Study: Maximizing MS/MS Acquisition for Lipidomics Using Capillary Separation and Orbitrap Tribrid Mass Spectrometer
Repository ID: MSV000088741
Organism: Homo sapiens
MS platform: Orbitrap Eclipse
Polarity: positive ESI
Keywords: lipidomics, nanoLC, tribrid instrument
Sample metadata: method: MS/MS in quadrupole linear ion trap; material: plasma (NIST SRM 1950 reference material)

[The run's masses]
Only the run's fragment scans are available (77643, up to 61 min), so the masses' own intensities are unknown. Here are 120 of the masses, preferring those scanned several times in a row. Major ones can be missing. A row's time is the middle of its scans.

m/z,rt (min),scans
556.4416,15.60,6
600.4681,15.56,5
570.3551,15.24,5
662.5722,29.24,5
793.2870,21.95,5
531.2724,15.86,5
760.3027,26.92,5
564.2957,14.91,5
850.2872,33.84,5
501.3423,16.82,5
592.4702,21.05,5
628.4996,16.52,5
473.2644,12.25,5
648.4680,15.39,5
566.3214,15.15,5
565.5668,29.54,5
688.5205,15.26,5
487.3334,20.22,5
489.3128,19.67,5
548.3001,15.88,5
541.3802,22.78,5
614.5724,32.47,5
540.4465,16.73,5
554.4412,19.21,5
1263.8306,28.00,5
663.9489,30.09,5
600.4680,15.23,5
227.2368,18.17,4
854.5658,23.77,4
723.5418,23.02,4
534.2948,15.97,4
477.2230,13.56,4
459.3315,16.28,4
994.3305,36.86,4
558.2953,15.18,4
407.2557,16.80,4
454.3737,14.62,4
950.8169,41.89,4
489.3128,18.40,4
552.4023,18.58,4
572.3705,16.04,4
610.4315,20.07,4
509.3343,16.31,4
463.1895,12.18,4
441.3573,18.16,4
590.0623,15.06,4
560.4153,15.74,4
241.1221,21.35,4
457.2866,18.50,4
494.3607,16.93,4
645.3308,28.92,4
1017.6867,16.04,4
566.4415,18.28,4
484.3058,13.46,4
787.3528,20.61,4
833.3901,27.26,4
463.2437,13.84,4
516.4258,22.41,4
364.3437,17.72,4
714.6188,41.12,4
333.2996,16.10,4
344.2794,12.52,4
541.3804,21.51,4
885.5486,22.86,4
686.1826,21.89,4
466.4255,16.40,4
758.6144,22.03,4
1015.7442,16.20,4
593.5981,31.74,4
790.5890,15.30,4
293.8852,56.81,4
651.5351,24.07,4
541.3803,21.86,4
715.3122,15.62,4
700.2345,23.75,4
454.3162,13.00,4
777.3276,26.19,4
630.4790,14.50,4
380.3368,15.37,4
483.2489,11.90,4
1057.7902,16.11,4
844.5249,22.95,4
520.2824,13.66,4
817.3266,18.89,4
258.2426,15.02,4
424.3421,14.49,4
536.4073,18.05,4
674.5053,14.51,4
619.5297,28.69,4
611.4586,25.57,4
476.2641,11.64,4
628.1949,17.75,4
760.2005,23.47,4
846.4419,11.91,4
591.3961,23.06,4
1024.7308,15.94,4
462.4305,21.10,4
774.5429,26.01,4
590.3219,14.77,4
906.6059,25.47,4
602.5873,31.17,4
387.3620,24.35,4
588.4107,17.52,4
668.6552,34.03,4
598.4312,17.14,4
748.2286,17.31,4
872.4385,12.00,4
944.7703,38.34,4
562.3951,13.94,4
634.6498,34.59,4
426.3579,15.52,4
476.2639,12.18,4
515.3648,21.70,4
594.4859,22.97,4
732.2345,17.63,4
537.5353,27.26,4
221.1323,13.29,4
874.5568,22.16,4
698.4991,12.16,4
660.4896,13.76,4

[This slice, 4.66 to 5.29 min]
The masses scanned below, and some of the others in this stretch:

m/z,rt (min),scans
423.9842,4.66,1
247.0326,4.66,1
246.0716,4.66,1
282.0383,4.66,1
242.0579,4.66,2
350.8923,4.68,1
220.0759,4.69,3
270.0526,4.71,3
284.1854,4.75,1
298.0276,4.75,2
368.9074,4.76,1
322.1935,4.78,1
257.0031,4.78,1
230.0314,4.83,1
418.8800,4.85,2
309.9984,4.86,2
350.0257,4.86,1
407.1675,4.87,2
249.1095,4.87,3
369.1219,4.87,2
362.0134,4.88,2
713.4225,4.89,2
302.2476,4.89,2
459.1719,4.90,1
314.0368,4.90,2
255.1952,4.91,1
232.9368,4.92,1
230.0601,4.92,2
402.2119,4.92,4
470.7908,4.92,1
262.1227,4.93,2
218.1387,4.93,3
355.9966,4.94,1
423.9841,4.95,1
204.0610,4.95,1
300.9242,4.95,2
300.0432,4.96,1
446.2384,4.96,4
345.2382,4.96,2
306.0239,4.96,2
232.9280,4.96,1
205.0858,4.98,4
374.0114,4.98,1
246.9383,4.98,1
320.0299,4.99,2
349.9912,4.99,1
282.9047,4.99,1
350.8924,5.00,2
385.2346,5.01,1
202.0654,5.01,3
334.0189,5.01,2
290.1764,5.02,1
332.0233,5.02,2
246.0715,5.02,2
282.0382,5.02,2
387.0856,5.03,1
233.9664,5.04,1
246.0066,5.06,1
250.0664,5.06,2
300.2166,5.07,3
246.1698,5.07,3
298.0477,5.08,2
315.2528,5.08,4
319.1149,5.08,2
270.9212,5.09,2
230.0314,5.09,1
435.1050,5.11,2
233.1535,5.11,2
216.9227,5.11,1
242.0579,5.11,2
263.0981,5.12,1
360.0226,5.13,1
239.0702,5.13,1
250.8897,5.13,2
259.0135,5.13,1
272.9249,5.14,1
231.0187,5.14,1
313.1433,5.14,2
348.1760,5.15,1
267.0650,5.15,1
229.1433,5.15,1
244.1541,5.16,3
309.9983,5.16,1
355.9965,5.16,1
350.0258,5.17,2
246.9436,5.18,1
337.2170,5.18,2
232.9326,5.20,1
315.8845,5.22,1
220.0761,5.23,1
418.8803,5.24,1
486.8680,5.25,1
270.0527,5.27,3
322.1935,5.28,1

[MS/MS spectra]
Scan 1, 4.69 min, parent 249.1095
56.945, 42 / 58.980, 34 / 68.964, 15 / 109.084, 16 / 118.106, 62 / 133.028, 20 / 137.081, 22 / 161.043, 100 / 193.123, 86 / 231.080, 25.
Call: Best ion formula, uncertain: C12H18NaO4+. Another ion of the same compound would help confirm this.

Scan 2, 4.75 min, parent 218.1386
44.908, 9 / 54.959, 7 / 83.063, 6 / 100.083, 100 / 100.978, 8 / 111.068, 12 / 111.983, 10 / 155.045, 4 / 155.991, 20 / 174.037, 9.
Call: Best ion formula, uncertain: C10H20NO4+. Some main peaks are unassigned, so the spectrum may be mixed.

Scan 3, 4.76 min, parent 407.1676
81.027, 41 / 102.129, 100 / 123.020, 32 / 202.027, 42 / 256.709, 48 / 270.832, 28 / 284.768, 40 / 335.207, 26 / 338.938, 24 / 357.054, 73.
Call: Best ion formula, uncertain: C19H28NaO8+.

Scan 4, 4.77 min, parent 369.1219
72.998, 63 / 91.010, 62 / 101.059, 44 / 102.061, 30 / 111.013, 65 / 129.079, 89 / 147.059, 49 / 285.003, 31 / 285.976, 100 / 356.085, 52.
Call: Unassigned.

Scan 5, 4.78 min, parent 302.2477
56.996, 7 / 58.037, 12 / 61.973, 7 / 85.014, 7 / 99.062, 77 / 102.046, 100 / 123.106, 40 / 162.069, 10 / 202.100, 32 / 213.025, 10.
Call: Best ion formula, uncertain: C20H32NO+.

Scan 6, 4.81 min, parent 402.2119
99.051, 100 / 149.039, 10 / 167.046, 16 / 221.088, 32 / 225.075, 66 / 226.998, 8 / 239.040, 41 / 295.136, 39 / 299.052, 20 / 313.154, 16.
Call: Reads as siloxane background ion. A better scan would help confirm this.

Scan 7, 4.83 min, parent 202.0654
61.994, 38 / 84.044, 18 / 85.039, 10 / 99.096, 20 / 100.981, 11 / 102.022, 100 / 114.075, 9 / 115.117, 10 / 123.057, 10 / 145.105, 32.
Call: Unassigned.

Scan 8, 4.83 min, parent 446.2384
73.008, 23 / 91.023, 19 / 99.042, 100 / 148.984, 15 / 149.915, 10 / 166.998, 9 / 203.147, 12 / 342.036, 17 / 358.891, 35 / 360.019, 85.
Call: Best ion formula, uncertain: C21H36NO9+. Some main peaks are unassigned, so the spectrum may be mixed.

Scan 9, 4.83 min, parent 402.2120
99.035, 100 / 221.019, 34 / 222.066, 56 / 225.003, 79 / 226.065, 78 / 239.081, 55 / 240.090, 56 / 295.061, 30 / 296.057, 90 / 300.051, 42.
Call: Reads as siloxane background ion. A better scan would help confirm this.

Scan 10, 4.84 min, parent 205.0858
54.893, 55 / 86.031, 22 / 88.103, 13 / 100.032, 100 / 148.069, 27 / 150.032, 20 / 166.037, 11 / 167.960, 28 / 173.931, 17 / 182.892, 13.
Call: Best ion formula, uncertain: C12H13O3+. Some main peaks are unassigned, so the spectrum may be mixed.

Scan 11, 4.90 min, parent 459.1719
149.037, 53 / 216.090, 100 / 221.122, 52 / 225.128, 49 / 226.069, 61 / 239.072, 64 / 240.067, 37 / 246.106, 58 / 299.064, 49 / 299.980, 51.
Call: No annotation.

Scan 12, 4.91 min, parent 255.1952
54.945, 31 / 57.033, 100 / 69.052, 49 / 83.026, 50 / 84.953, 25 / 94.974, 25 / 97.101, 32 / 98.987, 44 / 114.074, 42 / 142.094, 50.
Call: Best ion formula, uncertain: C15H27O3+. Some main peaks are unassigned, so the spectrum may be mixed.

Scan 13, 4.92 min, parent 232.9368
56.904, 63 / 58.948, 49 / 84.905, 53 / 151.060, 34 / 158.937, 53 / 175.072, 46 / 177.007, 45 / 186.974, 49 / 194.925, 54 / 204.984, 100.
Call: Precursor loses C2H2O3 to 158.937, C6H8O6 to 56.904.

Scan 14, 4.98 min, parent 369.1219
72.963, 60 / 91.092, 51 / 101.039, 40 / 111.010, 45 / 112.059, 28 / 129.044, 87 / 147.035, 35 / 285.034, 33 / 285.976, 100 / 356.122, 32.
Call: No annotation.

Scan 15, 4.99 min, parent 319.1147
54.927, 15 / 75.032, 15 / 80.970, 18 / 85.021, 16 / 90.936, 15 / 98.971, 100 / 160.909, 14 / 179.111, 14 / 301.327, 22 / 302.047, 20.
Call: Best ion formula, uncertain: C15H20NaO6+. Another ion of the same compound would help confirm this. Some main peaks are unassigned, so the spectrum may be mixed.

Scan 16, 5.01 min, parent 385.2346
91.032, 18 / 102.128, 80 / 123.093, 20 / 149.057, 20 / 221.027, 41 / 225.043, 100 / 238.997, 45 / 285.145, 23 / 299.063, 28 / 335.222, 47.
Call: Best ion formula, uncertain: C22H34NaO4+. Some main peaks are unassigned, so the spectrum may be mixed.

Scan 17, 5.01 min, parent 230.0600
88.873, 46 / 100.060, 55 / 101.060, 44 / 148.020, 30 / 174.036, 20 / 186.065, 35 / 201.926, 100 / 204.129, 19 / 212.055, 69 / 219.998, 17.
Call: Not annotated.

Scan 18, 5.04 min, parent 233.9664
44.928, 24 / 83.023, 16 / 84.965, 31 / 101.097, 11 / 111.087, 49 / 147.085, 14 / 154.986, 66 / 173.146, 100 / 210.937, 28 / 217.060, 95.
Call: Unassigned.

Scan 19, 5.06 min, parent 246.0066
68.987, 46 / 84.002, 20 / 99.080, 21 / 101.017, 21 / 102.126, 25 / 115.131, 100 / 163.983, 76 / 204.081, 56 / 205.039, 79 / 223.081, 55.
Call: Not annotated.

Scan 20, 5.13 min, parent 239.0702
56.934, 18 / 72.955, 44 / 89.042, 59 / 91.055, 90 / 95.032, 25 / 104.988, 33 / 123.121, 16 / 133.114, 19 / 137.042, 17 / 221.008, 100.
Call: No annotation.

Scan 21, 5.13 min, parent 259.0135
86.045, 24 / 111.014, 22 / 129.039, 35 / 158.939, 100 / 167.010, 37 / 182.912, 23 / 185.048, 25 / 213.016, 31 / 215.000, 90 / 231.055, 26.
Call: No annotation.

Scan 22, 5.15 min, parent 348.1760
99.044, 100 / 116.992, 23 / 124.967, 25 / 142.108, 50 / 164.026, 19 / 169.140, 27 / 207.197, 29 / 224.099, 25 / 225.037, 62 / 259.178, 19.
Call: Not annotated.

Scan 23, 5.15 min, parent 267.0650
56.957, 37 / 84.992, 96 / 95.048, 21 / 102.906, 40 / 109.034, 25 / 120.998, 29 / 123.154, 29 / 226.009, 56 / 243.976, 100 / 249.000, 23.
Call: Unknown.

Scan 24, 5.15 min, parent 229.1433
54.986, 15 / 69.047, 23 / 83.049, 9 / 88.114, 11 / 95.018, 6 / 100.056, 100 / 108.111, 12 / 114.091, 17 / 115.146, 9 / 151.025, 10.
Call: Not annotated.

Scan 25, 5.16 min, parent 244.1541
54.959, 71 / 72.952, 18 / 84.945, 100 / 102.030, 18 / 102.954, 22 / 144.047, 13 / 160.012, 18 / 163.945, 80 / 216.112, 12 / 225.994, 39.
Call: Best ion formula, uncertain: C12H22NO4+. A better scan would help confirm this. Some main peaks are unassigned, so the spectrum may be mixed.

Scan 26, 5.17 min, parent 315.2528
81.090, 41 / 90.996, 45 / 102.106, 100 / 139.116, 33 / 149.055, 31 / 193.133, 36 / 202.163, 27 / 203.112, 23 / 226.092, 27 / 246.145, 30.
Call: Best ion formula, uncertain: C18H35O4+. A better scan would help confirm this. Some main peaks are unassigned, so the spectrum may be mixed.

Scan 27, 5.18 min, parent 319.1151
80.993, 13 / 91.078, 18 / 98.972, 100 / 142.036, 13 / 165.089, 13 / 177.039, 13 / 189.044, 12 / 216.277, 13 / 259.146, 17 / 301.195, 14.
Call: Best ion formula, uncertain: C15H20NaO6+. Some main peaks are unassigned, so the spectrum may be mixed.

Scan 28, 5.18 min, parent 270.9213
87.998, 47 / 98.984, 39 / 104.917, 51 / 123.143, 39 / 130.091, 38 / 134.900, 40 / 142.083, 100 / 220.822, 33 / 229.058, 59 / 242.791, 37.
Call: Unknown.

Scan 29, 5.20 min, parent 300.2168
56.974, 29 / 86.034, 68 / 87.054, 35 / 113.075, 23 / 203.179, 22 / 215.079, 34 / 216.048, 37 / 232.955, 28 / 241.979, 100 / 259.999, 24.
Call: Best ion formula, uncertain: C16H30NO4+. A better scan would help confirm this. Some main peaks are unassigned, so the spectrum may be mixed.

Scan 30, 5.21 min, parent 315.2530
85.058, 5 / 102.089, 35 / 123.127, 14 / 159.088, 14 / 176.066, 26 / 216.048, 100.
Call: Best ion formula, uncertain: C18H35O4+. A better scan would help confirm this. Some main peaks are unassigned, so the spectrum may be mixed.

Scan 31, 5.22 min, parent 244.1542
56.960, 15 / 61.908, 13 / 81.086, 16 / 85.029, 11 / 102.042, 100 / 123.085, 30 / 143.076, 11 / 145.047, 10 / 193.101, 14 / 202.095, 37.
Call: Best ion formula, uncertain: C12H22NO4+. Some main peaks are unassigned, so the spectrum may be mixed.

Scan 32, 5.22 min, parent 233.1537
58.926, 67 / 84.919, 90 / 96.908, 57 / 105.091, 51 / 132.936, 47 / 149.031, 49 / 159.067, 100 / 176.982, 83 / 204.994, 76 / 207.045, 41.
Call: Unassigned.

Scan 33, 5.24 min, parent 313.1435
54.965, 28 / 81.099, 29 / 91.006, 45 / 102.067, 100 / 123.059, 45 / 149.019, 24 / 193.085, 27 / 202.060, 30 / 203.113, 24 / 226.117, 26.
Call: Best ion formula, uncertain: C19H21O4+. Some main peaks are unassigned, so the spectrum may be mixed.

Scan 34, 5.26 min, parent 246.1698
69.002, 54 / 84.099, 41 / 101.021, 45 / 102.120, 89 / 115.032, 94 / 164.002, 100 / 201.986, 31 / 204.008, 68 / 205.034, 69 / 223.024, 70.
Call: Best ion formula, uncertain: C12H24NO4+. Some main peaks are unassigned, so the spectrum may be mixed.

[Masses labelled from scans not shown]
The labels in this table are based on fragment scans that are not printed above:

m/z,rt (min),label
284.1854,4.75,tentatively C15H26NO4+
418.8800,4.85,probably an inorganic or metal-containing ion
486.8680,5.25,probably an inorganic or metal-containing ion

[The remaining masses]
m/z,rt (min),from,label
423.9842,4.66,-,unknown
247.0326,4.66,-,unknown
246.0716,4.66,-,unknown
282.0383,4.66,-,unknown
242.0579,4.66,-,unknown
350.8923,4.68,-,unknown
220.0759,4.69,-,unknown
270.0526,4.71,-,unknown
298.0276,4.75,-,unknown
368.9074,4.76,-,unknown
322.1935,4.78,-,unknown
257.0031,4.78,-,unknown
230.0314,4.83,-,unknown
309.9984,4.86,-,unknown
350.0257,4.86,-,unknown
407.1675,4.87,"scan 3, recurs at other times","tentatively C19H28NaO8+ (perhaps background, or a peak's tail)"
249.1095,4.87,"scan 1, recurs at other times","tentatively C12H18NaO4+ (perhaps background, or a peak's tail)"
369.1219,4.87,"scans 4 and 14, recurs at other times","unknown (perhaps background, or a peak's tail)"
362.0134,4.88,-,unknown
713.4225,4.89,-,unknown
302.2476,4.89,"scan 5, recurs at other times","tentatively C20H32NO+ (perhaps background, or a peak's tail)"
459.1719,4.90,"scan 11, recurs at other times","unknown (perhaps background, or a peak's tail)"
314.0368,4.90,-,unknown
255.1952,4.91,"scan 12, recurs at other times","tentatively C15H27O3+ (the spectrum may be mixed) (perhaps background, or a peak's tail)"
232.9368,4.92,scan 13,unknown
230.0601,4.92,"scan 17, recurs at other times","unknown (perhaps background, or a peak's tail)"
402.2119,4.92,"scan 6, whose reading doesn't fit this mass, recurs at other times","unknown (perhaps background, or a peak's tail)"
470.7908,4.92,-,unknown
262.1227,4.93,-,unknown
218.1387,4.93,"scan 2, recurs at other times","tentatively C10H20NO4+ (the spectrum may be mixed) (perhaps background, or a peak's tail)"
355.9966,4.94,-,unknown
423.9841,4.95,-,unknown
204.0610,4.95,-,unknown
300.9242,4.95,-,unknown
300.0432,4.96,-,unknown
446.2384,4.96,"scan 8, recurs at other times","tentatively C21H36NO9+ (the spectrum may be mixed) (perhaps background, or a peak's tail)"
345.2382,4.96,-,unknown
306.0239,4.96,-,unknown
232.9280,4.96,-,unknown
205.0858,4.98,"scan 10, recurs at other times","tentatively C12H13O3+ (the spectrum may be mixed) (perhaps background, or a peak's tail)"
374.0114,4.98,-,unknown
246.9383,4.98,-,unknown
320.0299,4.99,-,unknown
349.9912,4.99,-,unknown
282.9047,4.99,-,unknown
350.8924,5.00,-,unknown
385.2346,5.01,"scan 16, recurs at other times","tentatively C22H34NaO4+ (the spectrum may be mixed) (perhaps background, or a peak's tail)"
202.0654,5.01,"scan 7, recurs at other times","unknown (perhaps background, or a peak's tail)"
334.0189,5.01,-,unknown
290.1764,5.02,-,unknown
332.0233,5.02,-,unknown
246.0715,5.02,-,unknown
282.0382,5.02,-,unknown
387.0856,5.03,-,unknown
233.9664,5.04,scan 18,unknown
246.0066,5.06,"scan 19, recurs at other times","unknown (perhaps background, or a peak's tail)"
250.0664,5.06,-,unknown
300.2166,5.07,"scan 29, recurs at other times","tentatively C16H30NO4+ (the spectrum may be mixed) (perhaps background, or a peak's tail)"
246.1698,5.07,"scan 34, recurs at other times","tentatively C12H24NO4+ (the spectrum may be mixed) (perhaps background, or a peak's tail)"
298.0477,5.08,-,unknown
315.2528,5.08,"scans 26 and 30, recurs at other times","tentatively C18H35O4+ (the spectrum may be mixed) (perhaps background, or a peak's tail)"
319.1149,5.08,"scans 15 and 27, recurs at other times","tentatively C15H20NaO6+ (the spectrum may be mixed) (perhaps background, or a peak's tail)"
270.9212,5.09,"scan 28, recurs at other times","unknown (perhaps background, or a peak's tail)"
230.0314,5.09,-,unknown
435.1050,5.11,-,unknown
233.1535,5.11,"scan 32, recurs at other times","unknown (perhaps background, or a peak's tail)"
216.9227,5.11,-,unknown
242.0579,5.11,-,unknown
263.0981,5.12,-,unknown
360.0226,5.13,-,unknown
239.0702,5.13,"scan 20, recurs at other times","unknown (perhaps background, or a peak's tail)"
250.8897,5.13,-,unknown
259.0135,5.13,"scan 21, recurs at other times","unknown (perhaps background, or a peak's tail)"
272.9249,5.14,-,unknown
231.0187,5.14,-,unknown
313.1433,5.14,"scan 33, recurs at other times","tentatively C19H21O4+ (the spectrum may be mixed) (perhaps background, or a peak's tail)"
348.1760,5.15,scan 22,unknown
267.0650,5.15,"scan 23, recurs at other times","unknown (perhaps background, or a peak's tail)"
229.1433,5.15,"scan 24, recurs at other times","unknown (perhaps background, or a peak's tail)"
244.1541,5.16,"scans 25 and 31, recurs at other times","tentatively C12H22NO4+ (the spectrum may be mixed) (perhaps background, or a peak's tail)"
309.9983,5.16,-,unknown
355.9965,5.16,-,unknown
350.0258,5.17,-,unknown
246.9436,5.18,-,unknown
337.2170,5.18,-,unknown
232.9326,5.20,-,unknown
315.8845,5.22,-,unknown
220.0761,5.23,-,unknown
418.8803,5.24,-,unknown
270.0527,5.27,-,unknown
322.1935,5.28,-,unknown